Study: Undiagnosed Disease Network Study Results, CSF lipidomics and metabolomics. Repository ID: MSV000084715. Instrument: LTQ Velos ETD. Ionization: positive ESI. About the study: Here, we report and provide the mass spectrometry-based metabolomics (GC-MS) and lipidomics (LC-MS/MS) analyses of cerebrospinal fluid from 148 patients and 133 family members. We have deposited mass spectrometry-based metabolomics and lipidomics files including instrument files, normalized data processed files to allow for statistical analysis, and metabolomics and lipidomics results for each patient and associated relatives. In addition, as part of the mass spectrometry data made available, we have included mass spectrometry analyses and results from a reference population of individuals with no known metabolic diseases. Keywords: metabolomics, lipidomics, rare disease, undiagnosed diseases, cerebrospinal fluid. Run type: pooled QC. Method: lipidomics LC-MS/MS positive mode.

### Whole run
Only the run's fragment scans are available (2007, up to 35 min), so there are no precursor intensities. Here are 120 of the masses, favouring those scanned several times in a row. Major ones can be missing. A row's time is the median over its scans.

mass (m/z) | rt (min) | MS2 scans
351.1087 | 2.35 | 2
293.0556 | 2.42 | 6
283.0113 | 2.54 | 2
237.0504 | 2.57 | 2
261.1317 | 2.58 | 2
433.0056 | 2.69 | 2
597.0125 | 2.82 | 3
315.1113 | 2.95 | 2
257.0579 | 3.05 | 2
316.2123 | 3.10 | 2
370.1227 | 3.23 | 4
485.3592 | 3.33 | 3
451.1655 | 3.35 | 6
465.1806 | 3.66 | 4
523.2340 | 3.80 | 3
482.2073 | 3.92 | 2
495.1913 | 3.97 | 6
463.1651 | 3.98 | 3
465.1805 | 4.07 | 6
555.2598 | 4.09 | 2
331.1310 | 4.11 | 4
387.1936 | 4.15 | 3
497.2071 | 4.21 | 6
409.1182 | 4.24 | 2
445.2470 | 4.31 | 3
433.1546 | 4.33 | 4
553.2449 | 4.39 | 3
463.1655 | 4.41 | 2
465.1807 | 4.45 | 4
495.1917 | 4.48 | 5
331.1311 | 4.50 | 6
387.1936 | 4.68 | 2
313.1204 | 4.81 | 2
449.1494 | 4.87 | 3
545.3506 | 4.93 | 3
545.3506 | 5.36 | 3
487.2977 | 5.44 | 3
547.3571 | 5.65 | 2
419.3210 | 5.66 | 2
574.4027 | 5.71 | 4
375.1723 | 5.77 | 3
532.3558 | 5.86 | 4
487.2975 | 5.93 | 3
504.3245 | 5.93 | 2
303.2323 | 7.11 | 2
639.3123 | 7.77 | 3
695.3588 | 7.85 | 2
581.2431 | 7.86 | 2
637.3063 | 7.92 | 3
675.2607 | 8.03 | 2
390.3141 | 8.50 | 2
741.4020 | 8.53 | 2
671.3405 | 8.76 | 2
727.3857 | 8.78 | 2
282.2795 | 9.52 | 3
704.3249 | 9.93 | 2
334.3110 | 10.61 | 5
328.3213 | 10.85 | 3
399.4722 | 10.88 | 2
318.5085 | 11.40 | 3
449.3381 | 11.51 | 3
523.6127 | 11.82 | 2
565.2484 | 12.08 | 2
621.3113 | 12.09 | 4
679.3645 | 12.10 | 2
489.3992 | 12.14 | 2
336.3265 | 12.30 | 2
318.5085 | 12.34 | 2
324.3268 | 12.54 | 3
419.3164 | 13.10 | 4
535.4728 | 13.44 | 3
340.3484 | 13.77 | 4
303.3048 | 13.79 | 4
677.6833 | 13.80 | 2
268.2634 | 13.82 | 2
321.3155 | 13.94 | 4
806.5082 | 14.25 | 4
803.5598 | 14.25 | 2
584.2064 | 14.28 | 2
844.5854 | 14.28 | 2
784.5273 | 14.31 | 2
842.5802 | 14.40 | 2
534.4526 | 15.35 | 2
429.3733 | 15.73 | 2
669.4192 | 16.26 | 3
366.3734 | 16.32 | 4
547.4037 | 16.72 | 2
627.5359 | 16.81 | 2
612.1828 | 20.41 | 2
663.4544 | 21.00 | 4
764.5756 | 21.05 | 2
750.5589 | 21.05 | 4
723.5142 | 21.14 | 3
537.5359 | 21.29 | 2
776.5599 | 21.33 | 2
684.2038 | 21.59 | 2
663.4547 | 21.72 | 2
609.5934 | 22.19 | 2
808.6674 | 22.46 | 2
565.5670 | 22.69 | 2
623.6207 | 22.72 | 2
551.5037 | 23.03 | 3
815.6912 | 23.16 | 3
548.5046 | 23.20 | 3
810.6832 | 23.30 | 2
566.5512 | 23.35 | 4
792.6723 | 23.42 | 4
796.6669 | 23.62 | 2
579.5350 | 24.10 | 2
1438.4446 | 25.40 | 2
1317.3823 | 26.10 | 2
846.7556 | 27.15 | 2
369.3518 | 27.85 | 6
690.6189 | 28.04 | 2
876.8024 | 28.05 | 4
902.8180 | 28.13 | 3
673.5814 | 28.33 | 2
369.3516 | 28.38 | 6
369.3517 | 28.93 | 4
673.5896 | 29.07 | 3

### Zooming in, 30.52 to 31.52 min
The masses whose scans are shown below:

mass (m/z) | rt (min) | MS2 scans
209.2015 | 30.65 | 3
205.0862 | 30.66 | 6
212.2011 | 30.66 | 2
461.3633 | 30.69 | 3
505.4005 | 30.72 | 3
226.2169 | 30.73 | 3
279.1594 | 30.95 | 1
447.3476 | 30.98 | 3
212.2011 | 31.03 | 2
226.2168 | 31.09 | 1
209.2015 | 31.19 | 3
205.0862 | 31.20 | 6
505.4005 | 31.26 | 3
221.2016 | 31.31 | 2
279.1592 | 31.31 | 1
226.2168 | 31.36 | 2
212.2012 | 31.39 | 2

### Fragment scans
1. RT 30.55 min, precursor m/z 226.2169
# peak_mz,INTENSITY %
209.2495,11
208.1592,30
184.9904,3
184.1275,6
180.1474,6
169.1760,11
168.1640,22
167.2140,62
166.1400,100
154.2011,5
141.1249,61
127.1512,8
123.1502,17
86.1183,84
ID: Best ion formula, uncertain: C14H28NO+. A better scan would help confirm this. Much of the strong signal is not assigned to this ion.

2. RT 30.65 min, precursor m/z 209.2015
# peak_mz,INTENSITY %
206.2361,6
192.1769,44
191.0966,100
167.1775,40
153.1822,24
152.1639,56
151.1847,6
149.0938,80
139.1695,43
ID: The ion is C13H25N2+. A better scan would help confirm this.

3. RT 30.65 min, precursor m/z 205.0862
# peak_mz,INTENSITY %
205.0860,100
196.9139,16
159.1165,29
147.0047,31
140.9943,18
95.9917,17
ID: Best ion formula, uncertain: C12H13O3+. A better scan would help confirm this.

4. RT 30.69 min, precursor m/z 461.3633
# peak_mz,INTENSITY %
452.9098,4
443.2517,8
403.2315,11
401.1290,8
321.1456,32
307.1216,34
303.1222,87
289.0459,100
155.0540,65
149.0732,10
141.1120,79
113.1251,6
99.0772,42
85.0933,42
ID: Best ion formula, uncertain: C29H49O4+. Another ion of the same compound would help confirm this. Much of the strong signal is not assigned to this ion.

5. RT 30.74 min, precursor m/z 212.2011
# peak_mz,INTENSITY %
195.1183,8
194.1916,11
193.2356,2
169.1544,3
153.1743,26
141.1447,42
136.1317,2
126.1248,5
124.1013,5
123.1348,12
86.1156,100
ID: Best ion formula, uncertain: C13H26NO+. Much of the strong signal is not assigned to this ion.

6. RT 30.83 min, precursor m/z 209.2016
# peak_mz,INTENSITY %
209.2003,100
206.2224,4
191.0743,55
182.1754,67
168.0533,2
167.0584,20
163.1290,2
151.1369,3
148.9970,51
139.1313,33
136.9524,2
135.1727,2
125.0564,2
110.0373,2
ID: The ion is C13H25N2+. A better scan would help confirm this.

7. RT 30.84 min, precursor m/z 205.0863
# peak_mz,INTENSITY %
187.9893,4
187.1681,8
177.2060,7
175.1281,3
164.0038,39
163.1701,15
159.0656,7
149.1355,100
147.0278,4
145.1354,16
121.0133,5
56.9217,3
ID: Best ion formula, uncertain: C12H13O3+. A better scan would help confirm this. Much of the strong signal is not assigned to this ion.

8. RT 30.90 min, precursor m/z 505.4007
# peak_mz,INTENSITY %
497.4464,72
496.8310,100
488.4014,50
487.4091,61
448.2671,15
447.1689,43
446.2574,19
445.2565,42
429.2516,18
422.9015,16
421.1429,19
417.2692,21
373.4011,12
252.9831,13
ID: Best ion formula, uncertain: C30H53N2O4+. A better scan would help confirm this.

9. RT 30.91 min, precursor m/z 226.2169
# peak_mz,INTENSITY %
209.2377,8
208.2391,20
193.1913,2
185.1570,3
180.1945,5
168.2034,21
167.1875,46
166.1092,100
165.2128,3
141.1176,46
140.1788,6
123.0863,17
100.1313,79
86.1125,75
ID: Best ion formula, uncertain: C14H28NO+. A better scan would help confirm this. Much of the strong signal is not assigned to this ion.

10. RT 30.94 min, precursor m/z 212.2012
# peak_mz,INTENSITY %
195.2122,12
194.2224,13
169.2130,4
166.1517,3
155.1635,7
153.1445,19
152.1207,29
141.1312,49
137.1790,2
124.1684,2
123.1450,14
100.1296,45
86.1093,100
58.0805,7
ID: Best ion formula, uncertain: C13H26NO+.

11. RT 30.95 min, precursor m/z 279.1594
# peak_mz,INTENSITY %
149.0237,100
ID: C16H23O4+; most likely C16H22O4 as [M+H]+. No structure assigned. Estimated probability 0.78.
Fragment ions:
149.0237 C8H5O3+
Possible structures for C16H22O4 [M+H]+ (probability):
Dibutyl phthalate, CCCCOC(=O)c1ccccc1C(=O)OCCCC (0.30)
Diisobutyl phthalate, CC(C)COC(=O)c1ccccc1C(=O)OCC(C)C (0.06)
Octyl hydrogen phthalate, CCCCCCCCOC(=O)c1ccccc1C(=O)O (0.06)
none of these (0.58)

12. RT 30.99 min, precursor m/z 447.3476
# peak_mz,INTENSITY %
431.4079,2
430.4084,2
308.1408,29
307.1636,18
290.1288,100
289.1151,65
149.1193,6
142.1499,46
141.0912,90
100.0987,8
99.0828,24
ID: Best ion formula, uncertain: C28H47O4+. Much of the strong signal is not assigned to this ion.

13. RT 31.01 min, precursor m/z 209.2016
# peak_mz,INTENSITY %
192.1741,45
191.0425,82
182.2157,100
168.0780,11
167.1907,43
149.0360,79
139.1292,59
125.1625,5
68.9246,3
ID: The ion is C13H25N2+. A better scan would help confirm this.

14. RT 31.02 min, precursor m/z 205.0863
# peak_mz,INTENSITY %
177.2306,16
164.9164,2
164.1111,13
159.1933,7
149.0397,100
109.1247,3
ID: Best ion formula, uncertain: C12H13O3+. A better scan would help confirm this.

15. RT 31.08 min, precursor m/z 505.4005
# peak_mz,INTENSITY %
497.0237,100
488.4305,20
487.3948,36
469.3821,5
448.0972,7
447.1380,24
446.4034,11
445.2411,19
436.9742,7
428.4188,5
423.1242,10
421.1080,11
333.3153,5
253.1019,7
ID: Best ion formula, uncertain: C30H53N2O4+.

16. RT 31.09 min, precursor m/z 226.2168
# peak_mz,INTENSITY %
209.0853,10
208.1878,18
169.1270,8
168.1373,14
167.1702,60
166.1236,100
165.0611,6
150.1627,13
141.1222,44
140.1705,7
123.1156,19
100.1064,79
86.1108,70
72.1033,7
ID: Best ion formula, uncertain: C14H28NO+. A better scan would help confirm this. Much of the strong signal is not assigned to this ion.

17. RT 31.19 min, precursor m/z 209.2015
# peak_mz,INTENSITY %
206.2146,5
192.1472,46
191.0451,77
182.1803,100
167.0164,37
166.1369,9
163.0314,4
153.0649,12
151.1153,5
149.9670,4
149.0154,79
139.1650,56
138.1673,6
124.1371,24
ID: Best ion formula, uncertain: C13H25N2+. A better scan would help confirm this.

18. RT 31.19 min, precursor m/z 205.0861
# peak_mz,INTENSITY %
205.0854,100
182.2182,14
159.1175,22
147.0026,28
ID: Best ion formula, uncertain: C12H13O3+. A better scan would help confirm this.

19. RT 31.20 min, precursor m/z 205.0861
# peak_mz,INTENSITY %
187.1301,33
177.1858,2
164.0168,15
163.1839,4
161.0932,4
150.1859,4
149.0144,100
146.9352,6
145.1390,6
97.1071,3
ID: Best ion formula, uncertain: C12H13O3+. A better scan would help confirm this. Much of the strong signal is not assigned to this ion.

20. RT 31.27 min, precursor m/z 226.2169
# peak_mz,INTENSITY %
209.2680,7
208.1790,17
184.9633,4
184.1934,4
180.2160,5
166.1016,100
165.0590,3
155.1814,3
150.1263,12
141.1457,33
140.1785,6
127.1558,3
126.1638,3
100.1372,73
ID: Best ion formula, uncertain: C14H28NO+. A better scan would help confirm this. Much of the strong signal is not assigned to this ion.

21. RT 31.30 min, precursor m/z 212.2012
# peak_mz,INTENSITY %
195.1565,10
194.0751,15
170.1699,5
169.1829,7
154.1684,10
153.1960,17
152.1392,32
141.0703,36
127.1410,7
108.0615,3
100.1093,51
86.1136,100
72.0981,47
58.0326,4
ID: Best ion formula, uncertain: C13H26NO+. Much of the strong signal is not assigned to this ion.

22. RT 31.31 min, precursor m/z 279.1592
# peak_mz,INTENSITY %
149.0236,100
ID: C16H23O4+; most likely C16H22O4 as [M+H]+. No structure assigned. Estimated probability 0.78.
Fragment ions:
149.0236 C8H5O3+
Possible structures for C16H22O4 [M+H]+ (probability):
Dibutyl phthalate, CCCCOC(=O)c1ccccc1C(=O)OCCCC (0.30)
Diisobutyl phthalate, CC(C)COC(=O)c1ccccc1C(=O)OCC(C)C (0.07)
Octyl hydrogen phthalate, CCCCCCCCOC(=O)c1ccccc1C(=O)O (0.07)
none of these (0.56)

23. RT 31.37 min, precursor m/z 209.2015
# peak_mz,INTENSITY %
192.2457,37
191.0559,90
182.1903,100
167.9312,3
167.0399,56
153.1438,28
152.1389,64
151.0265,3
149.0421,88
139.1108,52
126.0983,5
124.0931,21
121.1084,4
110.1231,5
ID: Best ion formula, uncertain: C13H25N2+. A better scan would help confirm this.

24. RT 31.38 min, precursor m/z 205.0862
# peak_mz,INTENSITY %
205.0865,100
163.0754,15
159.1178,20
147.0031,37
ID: Best ion formula, uncertain: C12H13O3+. A better scan would help confirm this.

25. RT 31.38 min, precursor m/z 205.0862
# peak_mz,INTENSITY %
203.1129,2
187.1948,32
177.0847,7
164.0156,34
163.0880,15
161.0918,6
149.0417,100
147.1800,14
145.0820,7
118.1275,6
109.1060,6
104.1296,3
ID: Best ion formula, uncertain: C12H13O3+. A better scan would help confirm this. Much of the strong signal is not assigned to this ion.

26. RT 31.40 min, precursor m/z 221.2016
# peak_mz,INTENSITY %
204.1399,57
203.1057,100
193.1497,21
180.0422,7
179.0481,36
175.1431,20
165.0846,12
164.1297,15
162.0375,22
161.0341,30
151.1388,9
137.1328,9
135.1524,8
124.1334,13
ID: By mass alone: 137.1328 C10H17+.

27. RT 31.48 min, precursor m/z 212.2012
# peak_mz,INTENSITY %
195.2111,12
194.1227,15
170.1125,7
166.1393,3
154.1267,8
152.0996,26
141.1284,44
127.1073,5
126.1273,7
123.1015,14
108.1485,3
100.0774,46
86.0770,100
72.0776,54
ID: Best ion formula, uncertain: C13H26NO+. Much of the strong signal is not assigned to this ion.

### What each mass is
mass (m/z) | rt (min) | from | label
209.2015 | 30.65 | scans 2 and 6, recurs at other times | probably C13H25N2+ (perhaps background, or a peak's tail)
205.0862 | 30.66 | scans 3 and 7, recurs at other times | tentatively C12H13O3+ (perhaps background, or a peak's tail)
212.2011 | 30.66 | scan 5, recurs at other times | tentatively C13H26NO+ (the spectrum may be mixed) (perhaps background, or a peak's tail)
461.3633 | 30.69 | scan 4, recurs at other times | tentatively C29H49O4+ (the spectrum may be mixed) (perhaps background, or a peak's tail)
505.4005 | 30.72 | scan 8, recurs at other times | tentatively C30H53N2O4+ (perhaps background, or a peak's tail)
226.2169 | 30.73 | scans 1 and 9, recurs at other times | tentatively C14H28NO+ (the spectrum may be mixed) (perhaps background, or a peak's tail)
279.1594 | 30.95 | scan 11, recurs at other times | probably C16H22O4 [M+H]+ (perhaps background, or a peak's tail)
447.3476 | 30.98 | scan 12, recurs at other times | tentatively C28H47O4+ (the spectrum may be mixed) (perhaps background, or a peak's tail)
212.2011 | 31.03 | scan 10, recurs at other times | tentatively C13H26NO+ (perhaps background, or a peak's tail)
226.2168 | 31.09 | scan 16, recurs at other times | tentatively C14H28NO+ (the spectrum may be mixed) (perhaps background, or a peak's tail)
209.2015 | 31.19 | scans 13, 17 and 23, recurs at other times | probably C13H25N2+ (perhaps background, or a peak's tail)
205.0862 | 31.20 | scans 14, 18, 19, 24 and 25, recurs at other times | tentatively C12H13O3+ (perhaps background, or a peak's tail)
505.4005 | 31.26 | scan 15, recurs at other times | tentatively C30H53N2O4+ (perhaps background, or a peak's tail)
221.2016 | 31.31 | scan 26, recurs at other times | unassigned (perhaps background, or a peak's tail)
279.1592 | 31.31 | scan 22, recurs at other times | probably C16H22O4 [M+H]+ (perhaps background, or a peak's tail)
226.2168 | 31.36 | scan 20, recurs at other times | tentatively C14H28NO+ (the spectrum may be mixed) (perhaps background, or a peak's tail)
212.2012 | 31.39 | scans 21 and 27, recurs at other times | tentatively C13H26NO+ (the spectrum may be mixed) (perhaps background, or a peak's tail)